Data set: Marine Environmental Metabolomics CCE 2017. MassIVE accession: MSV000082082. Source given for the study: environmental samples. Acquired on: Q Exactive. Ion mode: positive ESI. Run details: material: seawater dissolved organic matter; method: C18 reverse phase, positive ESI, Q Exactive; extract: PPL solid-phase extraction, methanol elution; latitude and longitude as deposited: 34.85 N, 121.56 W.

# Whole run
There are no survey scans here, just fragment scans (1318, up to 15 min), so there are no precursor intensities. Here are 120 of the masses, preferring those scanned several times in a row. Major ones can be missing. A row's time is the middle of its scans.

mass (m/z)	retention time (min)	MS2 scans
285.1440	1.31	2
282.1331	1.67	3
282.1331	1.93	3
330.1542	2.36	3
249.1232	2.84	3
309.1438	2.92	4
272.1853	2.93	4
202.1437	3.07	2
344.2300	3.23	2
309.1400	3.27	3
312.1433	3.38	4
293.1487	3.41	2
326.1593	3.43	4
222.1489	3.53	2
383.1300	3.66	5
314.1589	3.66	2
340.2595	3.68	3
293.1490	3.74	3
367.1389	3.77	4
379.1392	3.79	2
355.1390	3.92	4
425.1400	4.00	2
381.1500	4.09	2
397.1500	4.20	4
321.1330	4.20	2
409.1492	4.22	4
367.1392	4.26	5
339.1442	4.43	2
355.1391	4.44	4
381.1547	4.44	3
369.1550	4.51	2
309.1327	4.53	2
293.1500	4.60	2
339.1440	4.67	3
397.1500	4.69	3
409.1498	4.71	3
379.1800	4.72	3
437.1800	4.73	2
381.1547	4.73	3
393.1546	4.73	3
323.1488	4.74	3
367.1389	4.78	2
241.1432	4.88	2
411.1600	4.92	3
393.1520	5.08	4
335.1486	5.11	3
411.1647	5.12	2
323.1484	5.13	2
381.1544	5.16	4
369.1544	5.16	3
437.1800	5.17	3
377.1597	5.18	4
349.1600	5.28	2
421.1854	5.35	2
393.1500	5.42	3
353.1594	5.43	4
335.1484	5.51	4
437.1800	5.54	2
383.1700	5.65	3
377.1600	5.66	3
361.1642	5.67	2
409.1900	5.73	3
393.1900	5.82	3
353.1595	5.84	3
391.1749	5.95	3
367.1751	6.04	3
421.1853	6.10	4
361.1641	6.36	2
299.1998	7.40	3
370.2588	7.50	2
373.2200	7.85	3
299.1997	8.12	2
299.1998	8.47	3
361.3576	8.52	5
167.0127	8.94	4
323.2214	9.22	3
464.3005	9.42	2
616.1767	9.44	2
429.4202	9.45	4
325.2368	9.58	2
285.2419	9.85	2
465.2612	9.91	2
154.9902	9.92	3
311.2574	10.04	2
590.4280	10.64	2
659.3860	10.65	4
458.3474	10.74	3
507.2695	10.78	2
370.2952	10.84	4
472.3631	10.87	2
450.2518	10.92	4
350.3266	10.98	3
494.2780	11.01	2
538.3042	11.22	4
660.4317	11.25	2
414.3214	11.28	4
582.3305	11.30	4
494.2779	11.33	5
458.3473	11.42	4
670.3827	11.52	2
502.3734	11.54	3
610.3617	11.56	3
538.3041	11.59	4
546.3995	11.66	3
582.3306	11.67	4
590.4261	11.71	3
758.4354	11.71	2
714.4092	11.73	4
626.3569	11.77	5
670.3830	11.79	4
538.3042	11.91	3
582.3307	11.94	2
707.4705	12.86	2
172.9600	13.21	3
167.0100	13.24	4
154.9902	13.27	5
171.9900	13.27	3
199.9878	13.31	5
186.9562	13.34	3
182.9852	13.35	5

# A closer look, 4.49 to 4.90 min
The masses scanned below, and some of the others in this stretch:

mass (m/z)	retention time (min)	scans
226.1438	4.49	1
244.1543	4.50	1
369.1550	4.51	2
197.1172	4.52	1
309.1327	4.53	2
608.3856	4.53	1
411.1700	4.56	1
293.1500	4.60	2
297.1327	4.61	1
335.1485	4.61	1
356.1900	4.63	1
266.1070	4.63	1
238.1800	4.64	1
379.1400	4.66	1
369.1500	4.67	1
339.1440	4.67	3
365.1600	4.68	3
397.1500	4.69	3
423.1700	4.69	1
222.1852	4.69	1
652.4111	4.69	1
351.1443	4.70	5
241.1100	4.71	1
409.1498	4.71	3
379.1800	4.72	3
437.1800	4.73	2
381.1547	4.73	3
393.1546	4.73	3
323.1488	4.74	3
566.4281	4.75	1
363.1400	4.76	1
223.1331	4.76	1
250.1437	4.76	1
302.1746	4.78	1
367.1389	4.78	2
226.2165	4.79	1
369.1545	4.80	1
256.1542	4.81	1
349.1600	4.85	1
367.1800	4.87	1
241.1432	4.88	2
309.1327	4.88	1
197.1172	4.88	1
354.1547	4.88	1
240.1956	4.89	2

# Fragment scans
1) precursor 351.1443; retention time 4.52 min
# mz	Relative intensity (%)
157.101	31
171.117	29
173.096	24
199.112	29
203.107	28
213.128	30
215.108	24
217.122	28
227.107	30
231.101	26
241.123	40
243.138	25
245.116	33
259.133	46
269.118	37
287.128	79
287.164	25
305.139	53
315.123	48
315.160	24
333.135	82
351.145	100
Ion C18H23O7+, likely [M+H]+ of C18H22O7; structure open.
Peak assignments:
- m/z 351.145 C18H23O7+ (precursor)
- m/z 315.123 C18H19O5+ loss of 2 H2O
- m/z 305.139 C17H21O5+ loss of CH2O2
- m/z 287.128 C17H19O4+ loss of CH2O2 + H2O
- m/z 269.118 C17H17O3+
- m/z 259.133 C16H19O3+ loss of C2H4O4
- m/z 243.138 C16H19O2+
- m/z 241.123 C16H17O2+
- m/z 231.101 C14H15O3+
- m/z 227.107 C15H15O2+
- m/z 217.122 C14H17O2+
- m/z 213.128 C15H17O+
- m/z 203.107 C13H15O2+
- m/z 199.112 C14H15O+
- m/z 173.096 C12H13O+
- m/z 171.117 C13H15+
- m/z 157.101 C12H13+

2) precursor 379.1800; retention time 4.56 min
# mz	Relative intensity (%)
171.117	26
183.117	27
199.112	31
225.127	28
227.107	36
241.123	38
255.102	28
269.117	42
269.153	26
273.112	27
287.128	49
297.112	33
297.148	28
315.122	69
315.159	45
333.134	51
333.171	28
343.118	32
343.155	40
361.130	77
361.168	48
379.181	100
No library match. Formula: undetermined. Fragments with one fitting formula: 171.117 C13H15+.

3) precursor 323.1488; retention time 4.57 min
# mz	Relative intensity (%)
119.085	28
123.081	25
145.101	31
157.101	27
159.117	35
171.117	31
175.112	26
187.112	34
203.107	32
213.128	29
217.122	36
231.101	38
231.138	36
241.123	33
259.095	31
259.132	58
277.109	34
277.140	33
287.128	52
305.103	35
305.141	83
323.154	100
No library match. Formula: undetermined. Precursor loses 2 H2O to 287.128, CH2O2 + H2O to 259.132. Fragments with one fitting formula: 171.117 C13H15+, 159.117 C12H15+, 157.101 C12H13+, 145.101 C11H13+, 123.081 C8H11O+, 119.085 C9H11+.

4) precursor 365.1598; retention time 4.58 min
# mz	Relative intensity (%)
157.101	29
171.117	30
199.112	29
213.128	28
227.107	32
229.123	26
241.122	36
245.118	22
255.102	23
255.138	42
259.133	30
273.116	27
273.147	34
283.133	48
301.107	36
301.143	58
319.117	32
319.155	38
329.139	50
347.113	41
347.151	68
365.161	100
Ion C19H25O7+, likely [M+H]+ of C19H24O7; structure open.
Peak assignments:
- m/z 365.161 C19H25O7+ (precursor)
- m/z 329.139 C19H21O5+ loss of 2 H2O
- m/z 319.155 C18H23O5+ loss of CH2O2
- m/z 319.117 C17H19O6+ loss of C2H6O
- m/z 301.143 C18H21O4+ loss of CH2O2 + H2O
- m/z 301.107 C17H17O5+
- m/z 283.133 C18H19O3+
- m/z 259.133 C16H19O3+
- m/z 255.138 C17H19O2+
- m/z 255.102 C16H15O3+
- m/z 245.118 C15H17O3+
- m/z 241.122 C16H17O2+
- m/z 229.123 C15H17O2+
- m/z 227.107 C15H15O2+
- m/z 213.128 C15H17O+
- m/z 199.112 C14H15O+
- m/z 171.117 C13H15+
- m/z 157.101 C12H13+

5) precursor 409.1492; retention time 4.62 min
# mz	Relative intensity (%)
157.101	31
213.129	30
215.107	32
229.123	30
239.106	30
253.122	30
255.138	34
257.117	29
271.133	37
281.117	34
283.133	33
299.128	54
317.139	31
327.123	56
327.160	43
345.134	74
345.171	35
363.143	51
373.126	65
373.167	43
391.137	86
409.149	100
The ion is C20H25O9+.
Peak assignments:
- m/z 409.149 C20H25O9+ (precursor)
- m/z 363.143 C19H23O7+ loss of CH2O2
- m/z 345.134 C19H21O6+ loss of CH2O2 + H2O
- m/z 327.123 C19H19O5+
- m/z 317.139 C18H21O5+ loss of C2H4O4
- m/z 299.128 C18H19O4+
- m/z 283.133 C18H19O3+
- m/z 281.117 C18H17O3+
- m/z 271.133 C17H19O3+
- m/z 257.117 C16H17O3+
- m/z 255.138 C17H19O2+
- m/z 253.122 C17H17O2+
- m/z 239.106 C16H15O2+
- m/z 229.123 C15H17O2+
- m/z 215.107 C14H15O2+
- m/z 157.101 C12H13+

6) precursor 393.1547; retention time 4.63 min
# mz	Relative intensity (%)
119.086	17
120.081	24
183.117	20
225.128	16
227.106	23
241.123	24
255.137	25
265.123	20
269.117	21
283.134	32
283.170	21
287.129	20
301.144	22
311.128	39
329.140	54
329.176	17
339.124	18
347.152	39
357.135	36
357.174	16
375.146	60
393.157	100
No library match. Tentative formulas, best first: C21H21N4O4+ 0.27. Precursor loses H2O to 375.146, 2 H2O to 357.135, 3 H2O to 339.124, CH2O2 + H2O to 329.140. Fragments with one fitting formula: 120.081 C8H10N+, 119.086 C9H11+. Possible markers: 120.081 (phenylalanine immonium).

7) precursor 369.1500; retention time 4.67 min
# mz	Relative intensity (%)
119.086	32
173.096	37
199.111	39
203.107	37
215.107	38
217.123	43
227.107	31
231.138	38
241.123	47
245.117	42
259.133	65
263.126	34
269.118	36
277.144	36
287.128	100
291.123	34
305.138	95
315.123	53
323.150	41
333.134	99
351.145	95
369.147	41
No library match. Formula: undetermined. Fragments with one fitting formula: 119.086 C9H11+.

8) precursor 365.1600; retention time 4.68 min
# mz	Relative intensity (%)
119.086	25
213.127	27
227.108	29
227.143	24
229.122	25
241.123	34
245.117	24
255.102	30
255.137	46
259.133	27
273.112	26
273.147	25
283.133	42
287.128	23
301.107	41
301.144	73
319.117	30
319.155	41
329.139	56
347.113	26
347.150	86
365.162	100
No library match. Tentative formulas, best first: C19H25O7+ 0.73; C20H21N4O3+ 0.21. If right, neutral C19H24O7, [M+H]+. Under C19H25O7+: peaks explained: 347.150 C19H23O6+, 329.139 C19H21O5+, 319.155 C18H23O5+, 319.117 C17H19O6+, 301.144 C18H21O4+, 301.107 C17H17O5+, 287.128 C17H19O4+, 283.133 C18H19O3+, 273.112 C16H17O4+, 259.133 C16H19O3+, 255.137 C17H19O2+, 255.102 C16H15O3+, 245.117 C15H17O3+, 241.123 C16H17O2+, 229.122 C15H17O2+, 227.143 C16H19O+, 227.108 C15H15O2+, 213.127 C15H17O+, 119.086 C9H11+. Precursor loses H2O to 347.150, 2 H2O to 329.139, CH2O2 to 319.155, CH2O2 + H2O to 301.144.

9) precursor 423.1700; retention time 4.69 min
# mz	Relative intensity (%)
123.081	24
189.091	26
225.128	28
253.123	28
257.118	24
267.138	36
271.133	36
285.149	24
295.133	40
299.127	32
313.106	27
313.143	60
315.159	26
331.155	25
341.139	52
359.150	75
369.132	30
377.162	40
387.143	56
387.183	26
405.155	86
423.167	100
Likely metal adduct ion.

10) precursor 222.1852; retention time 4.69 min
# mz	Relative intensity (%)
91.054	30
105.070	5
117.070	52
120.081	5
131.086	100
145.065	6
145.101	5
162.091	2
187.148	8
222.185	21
The ion is C14H24NO+.

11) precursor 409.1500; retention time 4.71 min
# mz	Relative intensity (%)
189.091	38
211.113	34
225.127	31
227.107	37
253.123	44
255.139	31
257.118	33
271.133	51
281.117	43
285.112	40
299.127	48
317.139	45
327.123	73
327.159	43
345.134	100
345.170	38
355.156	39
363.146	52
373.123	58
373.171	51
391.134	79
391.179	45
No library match. Formula: undetermined. Precursor loses CH2O2 to 363.146, CH2O2 + H2O to 345.134.

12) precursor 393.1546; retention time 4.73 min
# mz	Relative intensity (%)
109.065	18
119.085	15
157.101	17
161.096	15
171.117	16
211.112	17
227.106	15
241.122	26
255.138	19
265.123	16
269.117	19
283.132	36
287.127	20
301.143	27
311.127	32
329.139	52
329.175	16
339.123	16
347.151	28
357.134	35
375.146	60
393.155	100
The ion is C20H25O8+.
Peak assignments:
- m/z 393.155 C20H25O8+ (precursor)
- m/z 357.134 C20H21O6+ loss of 2 H2O
- m/z 347.151 C19H23O6+ loss of CH2O2
- m/z 339.123 C20H19O5+ loss of 3 H2O
- m/z 329.139 C19H21O5+ loss of CH2O2 + H2O
- m/z 311.127 C19H19O4+
- m/z 301.143 C18H21O4+ loss of C2H4O4
- m/z 287.127 C17H19O4+
- m/z 283.132 C18H19O3+
- m/z 269.117 C17H17O3+
- m/z 265.123 C18H17O2+
- m/z 255.138 C17H19O2+
- m/z 241.122 C16H17O2+
- m/z 227.106 C15H15O2+
- m/z 211.112 C15H15O+
- m/z 171.117 C13H15+
- m/z 161.096 C11H13O+
- m/z 157.101 C12H13+
- m/z 119.085 C9H11+
- m/z 109.065 C7H9O+

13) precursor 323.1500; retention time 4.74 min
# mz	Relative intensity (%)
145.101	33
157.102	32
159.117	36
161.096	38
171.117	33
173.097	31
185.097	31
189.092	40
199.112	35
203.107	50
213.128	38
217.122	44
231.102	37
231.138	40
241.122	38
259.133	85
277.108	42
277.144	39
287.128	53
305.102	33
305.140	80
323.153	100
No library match. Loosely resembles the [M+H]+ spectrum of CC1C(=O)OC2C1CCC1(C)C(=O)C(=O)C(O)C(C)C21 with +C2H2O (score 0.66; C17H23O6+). Tentative formulas, best first: C17H23O6+ 0.64. If right, neutral C17H22O6, [M+H]+. Under C17H23O6+: assigned ions: 305.140 C17H21O5+, 287.128 C17H19O4+, 277.144 C16H21O4+, 277.108 C15H17O5+, 259.133 C16H19O3+, 241.122 C16H17O2+, 231.138 C15H19O2+, 231.102 C14H15O3+, 217.122 C14H17O2+, 213.128 C15H17O+, 203.107 C13H15O2+, 199.112 C14H15O+, 189.092 C12H13O2+, 185.097 C13H13O+, 173.097 C12H13O+, 171.117 C13H15+, 161.096 C11H13O+, 159.117 C12H15+, 157.102 C12H13+, 145.101 C11H13+. Precursor loses H2O to 305.140, 2 H2O to 287.128, CH2O2 to 277.144, C2H6O to 277.108.

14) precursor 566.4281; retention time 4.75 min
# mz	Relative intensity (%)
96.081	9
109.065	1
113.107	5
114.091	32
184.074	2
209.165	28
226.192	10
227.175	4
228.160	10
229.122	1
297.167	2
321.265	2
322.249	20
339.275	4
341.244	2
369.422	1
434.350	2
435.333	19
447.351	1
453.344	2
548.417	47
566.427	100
Tentatively O=C1CCCCCNC(=O)CCCCCNC(=O)CCCCCNC(=O)CCCCCNC(=O)CCCCCN1 (C30H55N5O5, [M+H]+).
Peak assignments:
- m/z 566.427 C30H56N5O5+ (precursor)
- m/z 548.417 C30H54N5O4+ loss of H2O
- m/z 453.344 C24H45N4O4+
- m/z 435.333 C24H43N4O3+
- m/z 341.244 C18H33N2O4+
- m/z 339.275 C18H35N4O2+
- m/z 322.249 C18H32N3O2+
- m/z 228.160 C12H22NO3+
- m/z 227.175 C12H23N2O2+
- m/z 226.192 C12H24N3O+
- m/z 209.165 C12H21N2O+
- m/z 114.091 C6H12NO+
- m/z 113.107 C6H13N2+
- m/z 96.081 C6H10N+
Chance of each structure for C30H55N5O5 [M+H]+:
- O=C1CCCCCNC(=O)CCCCCNC(=O)CCCCCNC(=O)CCCCCNC(=O)CCCCCN1 (58%)
- other (42%)

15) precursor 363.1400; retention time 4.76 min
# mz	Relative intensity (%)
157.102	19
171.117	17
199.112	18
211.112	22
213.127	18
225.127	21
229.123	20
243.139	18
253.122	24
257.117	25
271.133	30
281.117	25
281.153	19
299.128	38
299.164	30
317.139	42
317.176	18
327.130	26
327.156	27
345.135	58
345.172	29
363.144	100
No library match. Formula: undetermined. Fragments with one fitting formula: 171.117 C13H15+, 157.102 C12H13+.

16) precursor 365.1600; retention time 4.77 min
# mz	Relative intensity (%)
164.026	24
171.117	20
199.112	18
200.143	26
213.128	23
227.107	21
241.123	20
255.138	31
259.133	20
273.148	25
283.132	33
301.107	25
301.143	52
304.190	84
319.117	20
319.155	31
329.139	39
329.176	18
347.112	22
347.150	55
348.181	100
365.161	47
Ion C19H25O7+, likely [M+H]+ of C19H24O7; structure open.
Peak assignments:
- m/z 365.161 C19H25O7+ (precursor)
- m/z 347.150 C19H23O6+ loss of H2O
- m/z 329.139 C19H21O5+ loss of 2 H2O
- m/z 319.155 C18H23O5+ loss of CH2O2
- m/z 319.117 C17H19O6+ loss of C2H6O
- m/z 301.143 C18H21O4+ loss of CH2O2 + H2O
- m/z 301.107 C17H17O5+
- m/z 283.132 C18H19O3+
- m/z 273.148 C17H21O3+ loss of C2H4O4
- m/z 259.133 C16H19O3+
- m/z 255.138 C17H19O2+
- m/z 241.123 C16H17O2+
- m/z 227.107 C15H15O2+
- m/z 213.128 C15H17O+
- m/z 199.112 C14H15O+
- m/z 171.117 C13H15+

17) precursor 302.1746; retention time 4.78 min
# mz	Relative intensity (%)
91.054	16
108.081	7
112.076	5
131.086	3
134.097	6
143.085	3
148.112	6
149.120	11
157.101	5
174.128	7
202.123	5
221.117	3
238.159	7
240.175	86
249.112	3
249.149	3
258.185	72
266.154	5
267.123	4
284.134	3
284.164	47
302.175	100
The ion is C18H24NO3+.
Peak assignments:
- m/z 302.175 C18H24NO3+ (precursor)
- m/z 284.164 C18H22NO2+ loss of H2O
- m/z 266.154 C18H20NO+ loss of 2 H2O
- m/z 258.185 C17H24NO+ loss of CO2
- m/z 240.175 C17H22N+ loss of CH2O3
- m/z 238.159 C17H20N+ loss of CH2O2 + H2O
- m/z 202.123 C13H16NO+
- m/z 174.128 C12H16N+
- m/z 157.101 C12H13+
- m/z 149.120 C10H15N+•
- m/z 148.112 C10H14N+
- m/z 134.097 C9H12N+
- m/z 112.076 C6H10NO+
- m/z 108.081 C7H10N+
- m/z 91.054 C7H7+

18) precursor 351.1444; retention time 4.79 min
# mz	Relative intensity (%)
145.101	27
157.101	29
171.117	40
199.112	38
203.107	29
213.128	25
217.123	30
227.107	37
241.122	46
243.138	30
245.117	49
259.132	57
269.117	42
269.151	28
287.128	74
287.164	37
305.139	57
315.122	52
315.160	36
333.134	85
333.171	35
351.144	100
Ion C18H23O7+, likely [M+H]+ of C18H22O7; structure open.
Peak assignments:
- m/z 351.144 C18H23O7+ (precursor)
- m/z 333.134 C18H21O6+ loss of H2O
- m/z 315.122 C18H19O5+ loss of 2 H2O
- m/z 305.139 C17H21O5+ loss of CH2O2
- m/z 287.128 C17H19O4+ loss of CH2O2 + H2O
- m/z 269.117 C17H17O3+
- m/z 259.132 C16H19O3+ loss of C2H4O4
- m/z 245.117 C15H17O3+
- m/z 243.138 C16H19O2+
- m/z 241.122 C16H17O2+
- m/z 227.107 C15H15O2+
- m/z 217.123 C14H17O2+
- m/z 213.128 C15H17O+
- m/z 203.107 C13H15O2+
- m/z 199.112 C14H15O+
- m/z 171.117 C13H15+
- m/z 157.101 C12H13+
- m/z 145.101 C11H13+

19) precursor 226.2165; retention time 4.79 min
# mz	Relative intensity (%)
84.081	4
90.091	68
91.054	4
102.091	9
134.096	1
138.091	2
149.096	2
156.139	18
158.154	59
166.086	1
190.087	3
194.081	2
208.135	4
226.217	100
Ion C14H28NO+, likely [M+H]+ of C14H27NO; structure open.
Peak assignments:
- m/z 226.217 C14H28NO+ (precursor)
- m/z 158.154 C9H20NO+ loss of C5H8
- m/z 156.139 C9H18NO+ loss of C5H10
- m/z 102.091 C5H12NO+
- m/z 91.054 C7H7+
- m/z 90.091 C4H12NO+
- m/z 84.081 C5H10N+

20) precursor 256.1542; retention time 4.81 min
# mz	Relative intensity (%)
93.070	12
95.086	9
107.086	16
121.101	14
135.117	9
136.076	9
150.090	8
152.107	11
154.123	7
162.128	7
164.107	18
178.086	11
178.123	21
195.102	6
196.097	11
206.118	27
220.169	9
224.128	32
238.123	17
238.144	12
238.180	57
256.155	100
Ion C13H22NO4+, likely [M+H]+ of C13H21NO4; structure open.
Peak assignments:
- m/z 256.155 C13H22NO4+ (precursor)
- m/z 238.144 C13H20NO3+ loss of H2O
- m/z 224.128 C12H18NO3+ loss of CH4O
- m/z 206.118 C12H16NO2+
- m/z 196.097 C10H14NO3+ loss of C3H8O
- m/z 195.102 C11H15O3+ loss of C2H7NO
- m/z 178.123 C11H16NO+ loss of C2H6O3
- m/z 178.086 C10H12NO2+
- m/z 164.107 C10H14NO+ loss of C3H8O3
- m/z 162.128 C11H16N+ loss of C2H6O4
- m/z 154.123 C9H16NO+
- m/z 152.107 C9H14NO+
- m/z 150.090 C9H12NO+
- m/z 136.076 C8H10NO+
- m/z 135.117 C10H15+
- m/z 121.101 C9H13+
- m/z 107.086 C8H11+
- m/z 95.086 C7H11+
- m/z 93.070 C7H9+

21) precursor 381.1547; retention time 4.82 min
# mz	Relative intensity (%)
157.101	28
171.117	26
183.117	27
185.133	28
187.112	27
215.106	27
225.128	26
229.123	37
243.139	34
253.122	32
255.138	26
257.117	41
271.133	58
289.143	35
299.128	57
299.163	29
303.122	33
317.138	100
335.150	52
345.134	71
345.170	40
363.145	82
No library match. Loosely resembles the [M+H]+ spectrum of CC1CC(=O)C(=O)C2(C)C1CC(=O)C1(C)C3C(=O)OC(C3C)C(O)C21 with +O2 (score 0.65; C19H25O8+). Tentative formulas, best first: C19H25O8+ 0.87; C20H21N4O4+ 0.12. If right, neutral C19H24O8, [M+H]+. Under C19H25O8+: peaks explained: 363.145 C19H23O7+, 345.134 C19H21O6+, 335.150 C18H23O6+, 317.138 C18H21O5+, 303.122 C17H19O5+, 299.128 C18H19O4+, 289.143 C17H21O4+, 271.133 C17H19O3+, 257.117 C16H17O3+, 255.138 C17H19O2+, 253.122 C17H17O2+, 243.139 C16H19O2+, 229.123 C15H17O2+, 225.128 C16H17O+, 215.106 C14H15O2+, 187.112 C13H15O+, 185.133 C14H17+, 183.117 C14H15+, 171.117 C13H15+, 157.101 C12H13+. Precursor loses H2O to 363.145, 2 H2O to 345.134, CH2O2 to 335.150, CH2O2 + H2O to 317.138.

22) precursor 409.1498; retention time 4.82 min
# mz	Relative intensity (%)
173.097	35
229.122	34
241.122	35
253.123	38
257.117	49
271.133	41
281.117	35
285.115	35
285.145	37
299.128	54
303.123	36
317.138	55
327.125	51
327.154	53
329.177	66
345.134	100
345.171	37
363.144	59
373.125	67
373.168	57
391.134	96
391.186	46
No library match. Formula: undetermined. Precursor loses CH2O2 to 363.144, CH2O2 + H2O to 345.134.

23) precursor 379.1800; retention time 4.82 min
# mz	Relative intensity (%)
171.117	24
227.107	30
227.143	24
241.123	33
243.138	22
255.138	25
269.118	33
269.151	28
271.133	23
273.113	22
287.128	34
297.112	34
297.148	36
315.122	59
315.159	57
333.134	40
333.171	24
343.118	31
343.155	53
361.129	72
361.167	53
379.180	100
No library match. Formula: undetermined. Fragments with one fitting formula: 171.117 C13H15+.

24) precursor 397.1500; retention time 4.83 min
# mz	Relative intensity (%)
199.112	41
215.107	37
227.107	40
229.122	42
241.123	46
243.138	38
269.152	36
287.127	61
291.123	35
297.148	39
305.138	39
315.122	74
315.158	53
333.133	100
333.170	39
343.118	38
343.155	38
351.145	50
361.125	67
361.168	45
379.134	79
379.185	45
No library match. Formula: undetermined. Precursor loses CH2O2 to 351.145, 3 H2O to 343.118, CH2O2 + H2O to 333.133.

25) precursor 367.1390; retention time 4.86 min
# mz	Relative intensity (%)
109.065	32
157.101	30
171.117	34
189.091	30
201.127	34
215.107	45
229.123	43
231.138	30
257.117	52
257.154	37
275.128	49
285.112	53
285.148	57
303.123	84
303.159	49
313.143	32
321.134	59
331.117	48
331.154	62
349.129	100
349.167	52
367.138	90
Ion C18H23O8+, likely [M+H]+ of C18H22O8; structure open.
Peak assignments:
- m/z 367.138 C18H23O8+ (precursor)
- m/z 349.129 C18H21O7+ loss of H2O
- m/z 331.117 C18H19O6+ loss of 2 H2O
- m/z 321.134 C17H21O6+ loss of CH2O2
- m/z 303.123 C17H19O5+ loss of CH2O2 + H2O
- m/z 285.112 C17H17O4+
- m/z 275.128 C16H19O4+ loss of C2H4O4
- m/z 257.117 C16H17O3+
- m/z 231.138 C15H19O2+
- m/z 229.123 C15H17O2+
- m/z 215.107 C14H15O2+
- m/z 201.127 C14H17O+
- m/z 189.091 C12H13O2+
- m/z 171.117 C13H15+
- m/z 157.101 C12H13+
- m/z 109.065 C7H9O+

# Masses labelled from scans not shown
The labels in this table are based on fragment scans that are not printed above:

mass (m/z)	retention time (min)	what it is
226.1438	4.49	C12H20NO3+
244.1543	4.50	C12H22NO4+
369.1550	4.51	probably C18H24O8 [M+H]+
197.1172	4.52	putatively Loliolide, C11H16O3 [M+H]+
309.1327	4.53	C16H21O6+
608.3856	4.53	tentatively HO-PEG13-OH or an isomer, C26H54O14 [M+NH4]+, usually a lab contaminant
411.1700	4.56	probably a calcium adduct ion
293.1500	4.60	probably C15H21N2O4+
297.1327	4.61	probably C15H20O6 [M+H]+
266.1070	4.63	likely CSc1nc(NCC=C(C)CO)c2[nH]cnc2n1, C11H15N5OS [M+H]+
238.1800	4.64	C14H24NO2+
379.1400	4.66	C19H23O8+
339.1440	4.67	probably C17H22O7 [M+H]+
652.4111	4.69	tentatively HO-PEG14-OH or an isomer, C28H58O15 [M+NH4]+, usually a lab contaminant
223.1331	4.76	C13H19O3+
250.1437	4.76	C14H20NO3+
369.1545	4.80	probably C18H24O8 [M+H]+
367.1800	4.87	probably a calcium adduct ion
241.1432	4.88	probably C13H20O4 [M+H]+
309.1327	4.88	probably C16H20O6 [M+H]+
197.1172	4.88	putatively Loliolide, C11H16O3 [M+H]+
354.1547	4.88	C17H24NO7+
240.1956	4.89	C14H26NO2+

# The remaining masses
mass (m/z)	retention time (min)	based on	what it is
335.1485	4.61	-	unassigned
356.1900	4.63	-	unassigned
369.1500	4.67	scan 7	unassigned
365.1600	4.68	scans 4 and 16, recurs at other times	probably C19H24O7 [M+H]+ (perhaps background, or a peak's tail)
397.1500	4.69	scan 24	unassigned
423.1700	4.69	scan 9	probably a metal adduct ion
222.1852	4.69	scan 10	probably C14H24NO+
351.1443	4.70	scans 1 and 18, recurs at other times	probably C18H22O7 [M+H]+ (perhaps background, or a peak's tail)
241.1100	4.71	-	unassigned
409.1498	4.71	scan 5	C20H25O9+
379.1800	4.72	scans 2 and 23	unassigned
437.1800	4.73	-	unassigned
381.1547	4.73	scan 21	unassigned
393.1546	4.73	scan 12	C20H25O8+
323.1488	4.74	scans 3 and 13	unassigned
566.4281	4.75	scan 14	tentatively O=C1CCCCCNC(=O)CCCCCNC(=O)CCCCCNC(=O)CCCCCNC(=O)CCCCCN1, C30H55N5O5 [M+H]+, usually a lab contaminant
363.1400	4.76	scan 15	unassigned
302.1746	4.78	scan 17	C18H24NO3+
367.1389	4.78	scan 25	probably C18H22O8 [M+H]+
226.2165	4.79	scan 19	probably C14H27NO [M+H]+
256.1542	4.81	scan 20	probably C13H21NO4 [M+H]+
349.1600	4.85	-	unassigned